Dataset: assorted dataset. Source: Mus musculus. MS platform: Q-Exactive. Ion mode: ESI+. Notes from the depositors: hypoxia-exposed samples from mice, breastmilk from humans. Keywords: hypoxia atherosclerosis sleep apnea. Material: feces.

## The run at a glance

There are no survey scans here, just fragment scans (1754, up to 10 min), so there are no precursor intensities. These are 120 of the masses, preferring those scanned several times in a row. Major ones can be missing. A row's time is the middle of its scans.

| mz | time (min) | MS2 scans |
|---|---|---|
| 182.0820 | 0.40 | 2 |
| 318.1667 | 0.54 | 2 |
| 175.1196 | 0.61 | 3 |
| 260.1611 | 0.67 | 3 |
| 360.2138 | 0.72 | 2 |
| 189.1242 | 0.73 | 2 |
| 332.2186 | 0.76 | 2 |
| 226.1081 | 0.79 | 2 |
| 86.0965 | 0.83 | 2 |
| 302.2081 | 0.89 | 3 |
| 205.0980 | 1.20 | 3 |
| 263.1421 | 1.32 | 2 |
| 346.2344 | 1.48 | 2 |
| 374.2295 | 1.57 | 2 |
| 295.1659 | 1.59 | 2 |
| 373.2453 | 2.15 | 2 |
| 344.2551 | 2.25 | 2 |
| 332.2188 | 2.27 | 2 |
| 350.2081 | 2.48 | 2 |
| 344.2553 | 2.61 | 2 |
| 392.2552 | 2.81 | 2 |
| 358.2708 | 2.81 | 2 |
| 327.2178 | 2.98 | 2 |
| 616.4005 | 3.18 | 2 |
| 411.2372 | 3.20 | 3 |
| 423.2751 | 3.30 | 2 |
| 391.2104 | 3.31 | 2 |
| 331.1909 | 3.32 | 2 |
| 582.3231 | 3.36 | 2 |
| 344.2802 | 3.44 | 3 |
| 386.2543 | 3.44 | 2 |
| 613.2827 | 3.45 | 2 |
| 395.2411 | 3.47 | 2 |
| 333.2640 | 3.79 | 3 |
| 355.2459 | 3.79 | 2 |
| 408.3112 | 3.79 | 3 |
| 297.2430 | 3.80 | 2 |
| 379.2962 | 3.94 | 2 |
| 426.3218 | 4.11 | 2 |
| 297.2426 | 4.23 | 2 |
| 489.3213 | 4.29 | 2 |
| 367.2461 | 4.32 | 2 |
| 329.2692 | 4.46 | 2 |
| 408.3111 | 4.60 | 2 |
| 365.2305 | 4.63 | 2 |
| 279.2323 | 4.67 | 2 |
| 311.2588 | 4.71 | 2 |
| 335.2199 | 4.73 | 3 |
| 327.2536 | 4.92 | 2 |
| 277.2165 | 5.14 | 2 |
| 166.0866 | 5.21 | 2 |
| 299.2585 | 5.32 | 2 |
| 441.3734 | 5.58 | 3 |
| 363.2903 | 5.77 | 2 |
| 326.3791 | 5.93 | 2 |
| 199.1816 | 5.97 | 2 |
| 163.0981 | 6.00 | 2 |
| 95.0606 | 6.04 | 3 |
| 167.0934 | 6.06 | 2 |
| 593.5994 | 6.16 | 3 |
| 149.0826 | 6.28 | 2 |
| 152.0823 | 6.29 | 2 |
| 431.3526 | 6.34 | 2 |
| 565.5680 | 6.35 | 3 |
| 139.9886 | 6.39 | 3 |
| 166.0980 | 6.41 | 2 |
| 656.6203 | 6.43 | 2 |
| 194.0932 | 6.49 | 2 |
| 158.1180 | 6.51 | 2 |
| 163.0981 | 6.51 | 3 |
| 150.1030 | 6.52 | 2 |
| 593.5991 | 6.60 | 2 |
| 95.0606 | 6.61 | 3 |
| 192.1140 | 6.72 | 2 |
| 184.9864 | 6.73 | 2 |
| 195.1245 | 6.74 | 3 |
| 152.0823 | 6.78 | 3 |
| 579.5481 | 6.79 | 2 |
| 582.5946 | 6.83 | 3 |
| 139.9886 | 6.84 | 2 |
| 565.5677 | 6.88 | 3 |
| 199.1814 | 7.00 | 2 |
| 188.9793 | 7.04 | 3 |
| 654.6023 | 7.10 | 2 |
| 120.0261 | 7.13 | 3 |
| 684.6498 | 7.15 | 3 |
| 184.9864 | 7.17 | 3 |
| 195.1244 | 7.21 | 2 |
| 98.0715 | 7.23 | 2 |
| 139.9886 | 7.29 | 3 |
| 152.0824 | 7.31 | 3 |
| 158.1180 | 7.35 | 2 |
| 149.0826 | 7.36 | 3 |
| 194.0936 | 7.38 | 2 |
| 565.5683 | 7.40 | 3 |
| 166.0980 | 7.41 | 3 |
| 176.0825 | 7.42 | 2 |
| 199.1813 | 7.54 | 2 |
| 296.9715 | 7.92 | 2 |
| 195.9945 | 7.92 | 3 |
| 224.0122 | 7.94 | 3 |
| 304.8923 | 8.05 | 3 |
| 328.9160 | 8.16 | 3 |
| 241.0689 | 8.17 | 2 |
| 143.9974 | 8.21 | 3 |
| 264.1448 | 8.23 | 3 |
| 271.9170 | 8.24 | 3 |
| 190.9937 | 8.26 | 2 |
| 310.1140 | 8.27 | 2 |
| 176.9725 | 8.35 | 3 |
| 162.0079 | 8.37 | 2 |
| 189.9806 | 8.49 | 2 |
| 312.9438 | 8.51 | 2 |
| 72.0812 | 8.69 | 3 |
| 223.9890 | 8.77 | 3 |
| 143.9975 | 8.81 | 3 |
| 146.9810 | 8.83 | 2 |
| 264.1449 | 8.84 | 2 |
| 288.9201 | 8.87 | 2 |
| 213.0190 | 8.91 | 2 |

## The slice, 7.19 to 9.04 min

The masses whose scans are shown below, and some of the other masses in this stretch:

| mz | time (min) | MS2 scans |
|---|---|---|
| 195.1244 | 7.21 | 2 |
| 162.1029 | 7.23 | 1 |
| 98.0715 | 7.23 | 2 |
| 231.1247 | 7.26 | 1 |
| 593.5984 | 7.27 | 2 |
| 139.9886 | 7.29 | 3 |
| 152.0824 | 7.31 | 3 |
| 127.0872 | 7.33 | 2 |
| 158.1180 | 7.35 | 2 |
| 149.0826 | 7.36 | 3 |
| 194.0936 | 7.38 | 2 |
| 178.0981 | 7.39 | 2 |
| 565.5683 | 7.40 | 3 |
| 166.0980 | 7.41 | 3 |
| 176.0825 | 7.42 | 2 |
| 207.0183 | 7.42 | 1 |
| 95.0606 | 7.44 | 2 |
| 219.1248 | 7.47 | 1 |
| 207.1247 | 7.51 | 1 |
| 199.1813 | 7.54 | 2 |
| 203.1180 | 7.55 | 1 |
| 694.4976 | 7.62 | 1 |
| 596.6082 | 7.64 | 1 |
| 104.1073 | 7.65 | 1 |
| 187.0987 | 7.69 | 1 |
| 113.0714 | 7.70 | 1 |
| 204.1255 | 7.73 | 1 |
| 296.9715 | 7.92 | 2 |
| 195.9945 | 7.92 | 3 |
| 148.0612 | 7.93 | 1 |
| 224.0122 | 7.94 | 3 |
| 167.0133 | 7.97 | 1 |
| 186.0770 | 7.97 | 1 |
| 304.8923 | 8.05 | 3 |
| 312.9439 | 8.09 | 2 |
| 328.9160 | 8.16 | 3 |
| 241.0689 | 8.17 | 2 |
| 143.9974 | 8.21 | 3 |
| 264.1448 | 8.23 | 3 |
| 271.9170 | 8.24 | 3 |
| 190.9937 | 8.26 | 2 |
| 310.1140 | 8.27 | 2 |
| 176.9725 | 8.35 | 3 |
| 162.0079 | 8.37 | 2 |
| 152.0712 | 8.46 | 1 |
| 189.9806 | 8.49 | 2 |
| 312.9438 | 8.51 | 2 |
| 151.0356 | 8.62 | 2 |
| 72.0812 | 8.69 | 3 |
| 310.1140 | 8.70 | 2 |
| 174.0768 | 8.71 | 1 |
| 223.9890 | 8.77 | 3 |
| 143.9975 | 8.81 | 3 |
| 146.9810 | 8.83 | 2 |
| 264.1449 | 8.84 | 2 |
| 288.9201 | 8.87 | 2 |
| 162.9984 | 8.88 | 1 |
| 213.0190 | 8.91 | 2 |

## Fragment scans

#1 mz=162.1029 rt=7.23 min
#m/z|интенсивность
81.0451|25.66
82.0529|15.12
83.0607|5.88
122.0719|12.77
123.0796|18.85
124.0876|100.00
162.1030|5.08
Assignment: Best ion formula, uncertain: C9H12N3+.
Peak assignments: 81.0451: C4H5N2+ (loss of C5H7N) | 83.0607: C4H7N2+ (loss of C5H5N) | 122.0719: C6H8N3+ (loss of C3H4) | 123.0796: C6H9N3+• | 124.0876: C6H10N3+ (loss of C3H2) | 162.1030: precursor

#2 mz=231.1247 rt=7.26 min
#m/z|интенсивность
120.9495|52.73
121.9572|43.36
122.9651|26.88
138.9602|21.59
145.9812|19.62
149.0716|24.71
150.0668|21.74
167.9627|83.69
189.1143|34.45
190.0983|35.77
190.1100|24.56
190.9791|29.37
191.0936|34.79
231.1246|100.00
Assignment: Best ion formula, uncertain: C12H15N4O+. The call may need more than this one scan.

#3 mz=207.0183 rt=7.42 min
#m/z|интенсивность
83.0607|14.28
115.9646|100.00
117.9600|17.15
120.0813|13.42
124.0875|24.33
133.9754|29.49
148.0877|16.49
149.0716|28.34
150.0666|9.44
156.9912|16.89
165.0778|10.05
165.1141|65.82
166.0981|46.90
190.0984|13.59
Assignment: Reads as inorganic or metal-containing ion. A better scan would help confirm this.

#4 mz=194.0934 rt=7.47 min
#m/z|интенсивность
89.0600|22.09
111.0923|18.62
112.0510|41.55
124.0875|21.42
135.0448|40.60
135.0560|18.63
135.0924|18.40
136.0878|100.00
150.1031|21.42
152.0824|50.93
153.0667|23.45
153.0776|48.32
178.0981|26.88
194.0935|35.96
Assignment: Likely formula C9H11N3O2 ([M+H]+, ion C9H12N3O2+).
Peak assignments: 111.0923: C6H11N2+ (loss of C3HNO2) | 112.0510: C4H6N3O+ (loss of C5H6O) | 124.0875: C6H10N3+ (loss of C3H2O2) | 135.0448: C8H7O2+ (loss of CH5N3) | 135.0560: C7H7N2O+ (loss of C2H5NO) | 135.0924: C8H11N2+ (loss of CHNO2) | 136.0878: C7H10N3+ (loss of C2H2O2) | 150.1031: C8H12N3+ (loss of CO2) | 152.0824: C7H10N3O+ (loss of C2H2O) | 153.0667: C7H9N2O2+ (loss of C2H3N) | 194.0935: precursor

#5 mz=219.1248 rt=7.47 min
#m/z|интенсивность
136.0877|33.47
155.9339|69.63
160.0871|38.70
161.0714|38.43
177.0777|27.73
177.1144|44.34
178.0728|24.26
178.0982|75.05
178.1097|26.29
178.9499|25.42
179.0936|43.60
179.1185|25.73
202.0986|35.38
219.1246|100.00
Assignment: Best ion formula, uncertain: C11H15N4O+. Another ion of the same compound would help confirm this.
Peak assignments: 136.0877: C7H10N3+ (loss of C4H5NO) | 160.0871: C9H10N3+ (loss of C2H5NO) | 161.0714: C9H9N2O+ (loss of C2H6N2) | 177.0777: C8H9N4O+ (loss of C3H6) | 178.0982: C9H12N3O+ (loss of C2H3N) | 179.0936: C8H11N4O+ (loss of C3H4) | 179.1185: C10H15N2O+ (loss of CN2) | 202.0986: C11H12N3O+ (loss of NH3) | 219.1246: precursor

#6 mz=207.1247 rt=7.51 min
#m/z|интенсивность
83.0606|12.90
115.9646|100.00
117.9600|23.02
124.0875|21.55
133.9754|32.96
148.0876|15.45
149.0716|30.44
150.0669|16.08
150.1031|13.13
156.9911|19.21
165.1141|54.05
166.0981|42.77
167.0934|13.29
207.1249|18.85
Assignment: The ion is C10H15N4O+. A better scan would help confirm this.
Peak assignments: 83.0606: C4H7N2+ | 124.0875: C6H10N3+ (loss of C4H5NO) | 148.0876: C8H10N3+ (loss of C2H5NO) | 149.0716: C8H9N2O+ (loss of C2H6N2) | 150.0669: C7H8N3O+ (loss of C3H7N) | 150.1031: C8H12N3+ (loss of C2H3NO) | 165.1141: C8H13N4+ (loss of C2H2O) | 166.0981: C8H12N3O+ (loss of C2H3N) | 167.0934: C7H11N4O+ (loss of C3H4) | 207.1249: precursor

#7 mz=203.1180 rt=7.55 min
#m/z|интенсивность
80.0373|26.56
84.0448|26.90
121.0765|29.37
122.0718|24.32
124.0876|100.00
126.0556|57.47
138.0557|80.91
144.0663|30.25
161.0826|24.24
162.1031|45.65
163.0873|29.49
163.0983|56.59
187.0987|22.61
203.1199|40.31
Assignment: Best ion formula, uncertain: C12H15N2O+. The call may need more than this one scan.

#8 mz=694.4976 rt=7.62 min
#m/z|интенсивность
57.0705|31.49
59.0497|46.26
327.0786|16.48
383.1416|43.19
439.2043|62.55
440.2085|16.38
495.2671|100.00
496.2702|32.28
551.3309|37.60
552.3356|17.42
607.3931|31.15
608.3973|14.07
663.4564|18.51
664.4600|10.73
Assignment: Losses from the precursor: CH5N to 663.4564. Small ions: 59.0497 C3H7O+, 57.0705 C4H9+.

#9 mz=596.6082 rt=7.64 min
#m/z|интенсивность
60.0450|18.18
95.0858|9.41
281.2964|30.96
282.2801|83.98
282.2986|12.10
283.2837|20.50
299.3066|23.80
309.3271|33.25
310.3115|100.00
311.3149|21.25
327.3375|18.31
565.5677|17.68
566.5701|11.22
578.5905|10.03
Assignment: Best ion formula, uncertain: C37H78N3O2+.
Peak assignments: 60.0450: C2H6NO+ | 95.0858: C7H11+ | 281.2964: C18H37N2+ | 282.2801: C18H36NO+ | 299.3066: C18H39N2O+ | 309.3271: C20H41N2+ | 310.3115: C20H40NO+ | 327.3375: C20H43N2O+ | 565.5677: C36H73N2O2+ (loss of CH5N)
Chance of each structure for C37H74N2O2 [M+NH4]+: N-[2-(heptadecanoylamino)ethyl]octadecanamide, CCCCCCCCCCCCCCCCCC(=O)NCCNC(=O)CCCCCCCCCCCCCCCC (50%) | other (50%)

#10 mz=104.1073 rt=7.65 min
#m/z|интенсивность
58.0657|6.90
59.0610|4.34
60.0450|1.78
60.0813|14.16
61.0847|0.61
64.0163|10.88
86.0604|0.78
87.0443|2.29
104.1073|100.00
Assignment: [M]+ of C5H14NO; a weak lead is Choline, C[N+](C)(C)CCO or something close to it. Likely class: Organonitrogen compounds.
Peak assignments: 58.0657: C3H8N+ (loss of C2H6O) | 60.0450: C2H6NO+ (loss of C3H8) | 60.0813: C3H10N+ (loss of C2H4O) | 104.1073: precursor
Chance of each structure for C5H14NO [M]+: Choline, C[N+](C)(C)CCO (46%) | other (54%)

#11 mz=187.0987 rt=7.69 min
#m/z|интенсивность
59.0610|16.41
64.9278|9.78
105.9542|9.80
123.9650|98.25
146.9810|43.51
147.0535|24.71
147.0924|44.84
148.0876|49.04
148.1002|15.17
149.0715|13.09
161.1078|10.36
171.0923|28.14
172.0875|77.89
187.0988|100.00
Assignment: Small ions: 172.0875 C10H10N3+, 59.0610 C2H7N2+.

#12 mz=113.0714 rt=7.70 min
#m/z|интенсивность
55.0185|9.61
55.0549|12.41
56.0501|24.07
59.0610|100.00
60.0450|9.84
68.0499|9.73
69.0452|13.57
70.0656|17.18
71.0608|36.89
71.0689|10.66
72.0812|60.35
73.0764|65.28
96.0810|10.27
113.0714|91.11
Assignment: Likely formula C5H8N2O ([M+H]+, ion C5H9N2O+).
Peak assignments: 55.0185: C3H3O+ (loss of C2H6N2) | 55.0549: C4H7+ (loss of CH2N2O) | 56.0501: C3H6N+ (loss of C2H3NO) | 59.0610: C2H7N2+ (loss of C3H2O) | 60.0450: C2H6NO+ (loss of C3H3N) | 68.0499: C4H6N+ (loss of CH3NO) | 69.0452: C3H5N2+ (loss of C2H4O) | 70.0656: C4H8N+ (loss of HNCO) | 71.0608: C3H7N2+ (loss of C2H2O) | 113.0714: precursor
Chance of each structure for C5H8N2O [M+H]+: 2-methyl-4,5-dihydro-1H-pyrimidin-6-one, CC1=NCCC(=O)N1 (18%) | N-(1-aminoethylidene)prop-2-enamide, C=CC(=O)N=C(C)N (4%) | 6-Methyl-2,3,4,5-tetrahydropyridazin-3-one, CC1=NNC(=O)CC1 (4%) | other (74%)

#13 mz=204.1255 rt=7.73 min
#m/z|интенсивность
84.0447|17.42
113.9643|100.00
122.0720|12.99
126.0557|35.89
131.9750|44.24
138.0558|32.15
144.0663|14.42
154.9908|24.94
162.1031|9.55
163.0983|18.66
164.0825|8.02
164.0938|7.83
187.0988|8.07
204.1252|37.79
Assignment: Best ion formula, uncertain: C10H14N5+. The call may need more than this one scan. Much of the strong signal is not assigned to this ion.

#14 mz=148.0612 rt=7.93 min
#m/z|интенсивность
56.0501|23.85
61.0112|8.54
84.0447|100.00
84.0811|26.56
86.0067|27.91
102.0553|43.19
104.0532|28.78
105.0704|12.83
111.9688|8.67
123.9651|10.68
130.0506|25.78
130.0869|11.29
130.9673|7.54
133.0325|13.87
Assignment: Tentatively glutamic acid, NC(CCC(=O)O)C(=O)O (C5H9NO4, [M+H]+).
Peak assignments: 56.0501: C3H6N+ (loss of C2H4O4) | 84.0447: C4H6NO+ (loss of CH2O2 + H2O) | 102.0553: C4H8NO2+ (loss of CH2O2) | 130.0506: C5H8NO3+ (loss of H2O)
Chance of each structure for C5H9NO4 [M+H]+: glutamic acid, NC(CCC(=O)O)C(=O)O (58%) | other (42%)

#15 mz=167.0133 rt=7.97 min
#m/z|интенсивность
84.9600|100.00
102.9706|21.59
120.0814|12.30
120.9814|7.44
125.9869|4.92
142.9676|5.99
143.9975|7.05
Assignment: Probably not a sample metabolite as such: calcium adduct ion, CaC5H7N2O2+.

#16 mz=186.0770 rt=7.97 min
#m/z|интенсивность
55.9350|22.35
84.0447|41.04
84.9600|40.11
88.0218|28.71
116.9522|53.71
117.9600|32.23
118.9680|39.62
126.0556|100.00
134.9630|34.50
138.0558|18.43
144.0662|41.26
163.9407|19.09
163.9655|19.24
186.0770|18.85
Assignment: The ion is C8H12NO4+. Much of the strong signal is not assigned to this ion.

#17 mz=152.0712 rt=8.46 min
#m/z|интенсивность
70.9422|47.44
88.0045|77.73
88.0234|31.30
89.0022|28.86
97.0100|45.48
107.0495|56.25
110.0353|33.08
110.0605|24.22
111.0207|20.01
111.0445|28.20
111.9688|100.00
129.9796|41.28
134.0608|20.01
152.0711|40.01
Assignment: Likely formula C8H9NO2 ([M+H]+, ion C8H10NO2+). Much of the strong signal is not assigned to this ion.

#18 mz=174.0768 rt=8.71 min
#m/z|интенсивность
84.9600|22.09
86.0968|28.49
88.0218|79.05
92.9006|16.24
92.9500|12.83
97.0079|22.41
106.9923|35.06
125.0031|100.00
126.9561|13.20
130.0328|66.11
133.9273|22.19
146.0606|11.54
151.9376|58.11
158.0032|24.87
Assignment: Best ion formula, uncertain: C7H12NO4+. The call may need more than this one scan. Much of the strong signal is not assigned to this ion.

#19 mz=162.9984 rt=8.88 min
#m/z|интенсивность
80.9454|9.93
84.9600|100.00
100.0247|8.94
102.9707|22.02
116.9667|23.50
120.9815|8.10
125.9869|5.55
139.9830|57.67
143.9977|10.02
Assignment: Reads as inorganic or metal-containing ion.

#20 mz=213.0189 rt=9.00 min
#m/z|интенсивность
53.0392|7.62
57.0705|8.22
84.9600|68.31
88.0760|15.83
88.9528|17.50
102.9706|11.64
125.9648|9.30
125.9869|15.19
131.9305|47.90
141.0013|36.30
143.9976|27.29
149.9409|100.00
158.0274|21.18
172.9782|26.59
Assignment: Reads as inorganic or metal-containing ion.

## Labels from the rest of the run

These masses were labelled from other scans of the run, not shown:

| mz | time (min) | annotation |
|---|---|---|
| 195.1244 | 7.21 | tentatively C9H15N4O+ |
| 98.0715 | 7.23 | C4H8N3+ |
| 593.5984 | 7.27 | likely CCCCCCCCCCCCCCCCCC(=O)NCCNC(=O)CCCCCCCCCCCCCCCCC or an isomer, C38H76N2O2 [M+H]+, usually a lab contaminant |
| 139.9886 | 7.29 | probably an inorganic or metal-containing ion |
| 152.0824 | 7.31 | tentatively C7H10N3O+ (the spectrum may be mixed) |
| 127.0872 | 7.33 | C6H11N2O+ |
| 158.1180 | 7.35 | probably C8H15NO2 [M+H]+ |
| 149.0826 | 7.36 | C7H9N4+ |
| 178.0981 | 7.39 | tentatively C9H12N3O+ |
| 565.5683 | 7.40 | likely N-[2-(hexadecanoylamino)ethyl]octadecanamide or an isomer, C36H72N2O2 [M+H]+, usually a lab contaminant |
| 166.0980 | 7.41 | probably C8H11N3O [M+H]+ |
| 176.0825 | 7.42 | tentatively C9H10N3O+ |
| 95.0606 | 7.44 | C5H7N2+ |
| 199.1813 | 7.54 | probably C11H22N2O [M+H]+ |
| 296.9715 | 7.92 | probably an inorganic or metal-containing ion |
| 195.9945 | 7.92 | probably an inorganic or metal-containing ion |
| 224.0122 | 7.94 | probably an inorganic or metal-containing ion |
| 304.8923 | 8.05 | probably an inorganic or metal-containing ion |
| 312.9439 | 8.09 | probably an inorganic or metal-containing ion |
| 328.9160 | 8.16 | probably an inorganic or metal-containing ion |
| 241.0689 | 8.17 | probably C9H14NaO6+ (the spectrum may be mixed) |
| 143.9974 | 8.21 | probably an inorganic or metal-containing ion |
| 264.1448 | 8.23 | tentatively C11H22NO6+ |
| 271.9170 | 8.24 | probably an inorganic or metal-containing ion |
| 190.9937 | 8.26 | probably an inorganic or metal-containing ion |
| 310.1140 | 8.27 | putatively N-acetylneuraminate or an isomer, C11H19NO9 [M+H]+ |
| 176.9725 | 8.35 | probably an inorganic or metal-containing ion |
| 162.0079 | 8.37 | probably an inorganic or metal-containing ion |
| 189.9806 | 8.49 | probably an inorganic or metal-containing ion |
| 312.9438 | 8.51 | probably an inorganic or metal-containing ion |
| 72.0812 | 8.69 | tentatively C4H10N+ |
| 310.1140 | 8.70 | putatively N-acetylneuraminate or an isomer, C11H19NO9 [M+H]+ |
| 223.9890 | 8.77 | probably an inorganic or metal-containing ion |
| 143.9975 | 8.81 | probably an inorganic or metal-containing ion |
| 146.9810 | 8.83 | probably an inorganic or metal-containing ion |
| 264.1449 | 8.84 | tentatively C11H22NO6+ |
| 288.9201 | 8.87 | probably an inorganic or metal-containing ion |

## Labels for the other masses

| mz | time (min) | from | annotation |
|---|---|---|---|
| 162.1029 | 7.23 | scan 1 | tentatively C9H12N3+ |
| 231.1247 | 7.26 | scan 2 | tentatively C12H15N4O+ |
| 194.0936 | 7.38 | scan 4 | probably C9H11N3O2 [M+H]+ |
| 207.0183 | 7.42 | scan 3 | probably an inorganic or metal-containing ion |
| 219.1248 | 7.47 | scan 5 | tentatively C11H15N4O+ |
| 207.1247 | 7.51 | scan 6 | probably C10H15N4O+ |
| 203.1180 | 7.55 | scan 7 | tentatively C12H15N2O+ |
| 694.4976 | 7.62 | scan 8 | no label |
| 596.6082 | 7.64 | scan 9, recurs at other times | tentatively C37H78N3O2+ (perhaps background, or a peak's tail) |
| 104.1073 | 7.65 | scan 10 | tentatively Choline or an isomer, C5H14NO [M]+ |
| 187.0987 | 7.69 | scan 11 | no label |
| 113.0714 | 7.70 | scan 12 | probably C5H8N2O [M+H]+ |
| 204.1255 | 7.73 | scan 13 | tentatively C10H14N5+ (the spectrum may be mixed) |
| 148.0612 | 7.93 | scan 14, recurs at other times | tentatively glutamic acid, C5H9NO4 [M+H]+ (perhaps background, or a peak's tail) |
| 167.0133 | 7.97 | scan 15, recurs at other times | probably a calcium adduct ion (perhaps background, or a peak's tail) |
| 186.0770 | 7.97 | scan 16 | probably C8H12NO4+ (the spectrum may be mixed) |
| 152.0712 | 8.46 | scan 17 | probably C8H9NO2 [M+H]+ (the spectrum may be mixed) |
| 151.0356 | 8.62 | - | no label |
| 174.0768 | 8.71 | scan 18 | tentatively C7H12NO4+ (the spectrum may be mixed) |
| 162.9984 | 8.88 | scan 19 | probably an inorganic or metal-containing ion |
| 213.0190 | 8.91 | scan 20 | probably an inorganic or metal-containing ion |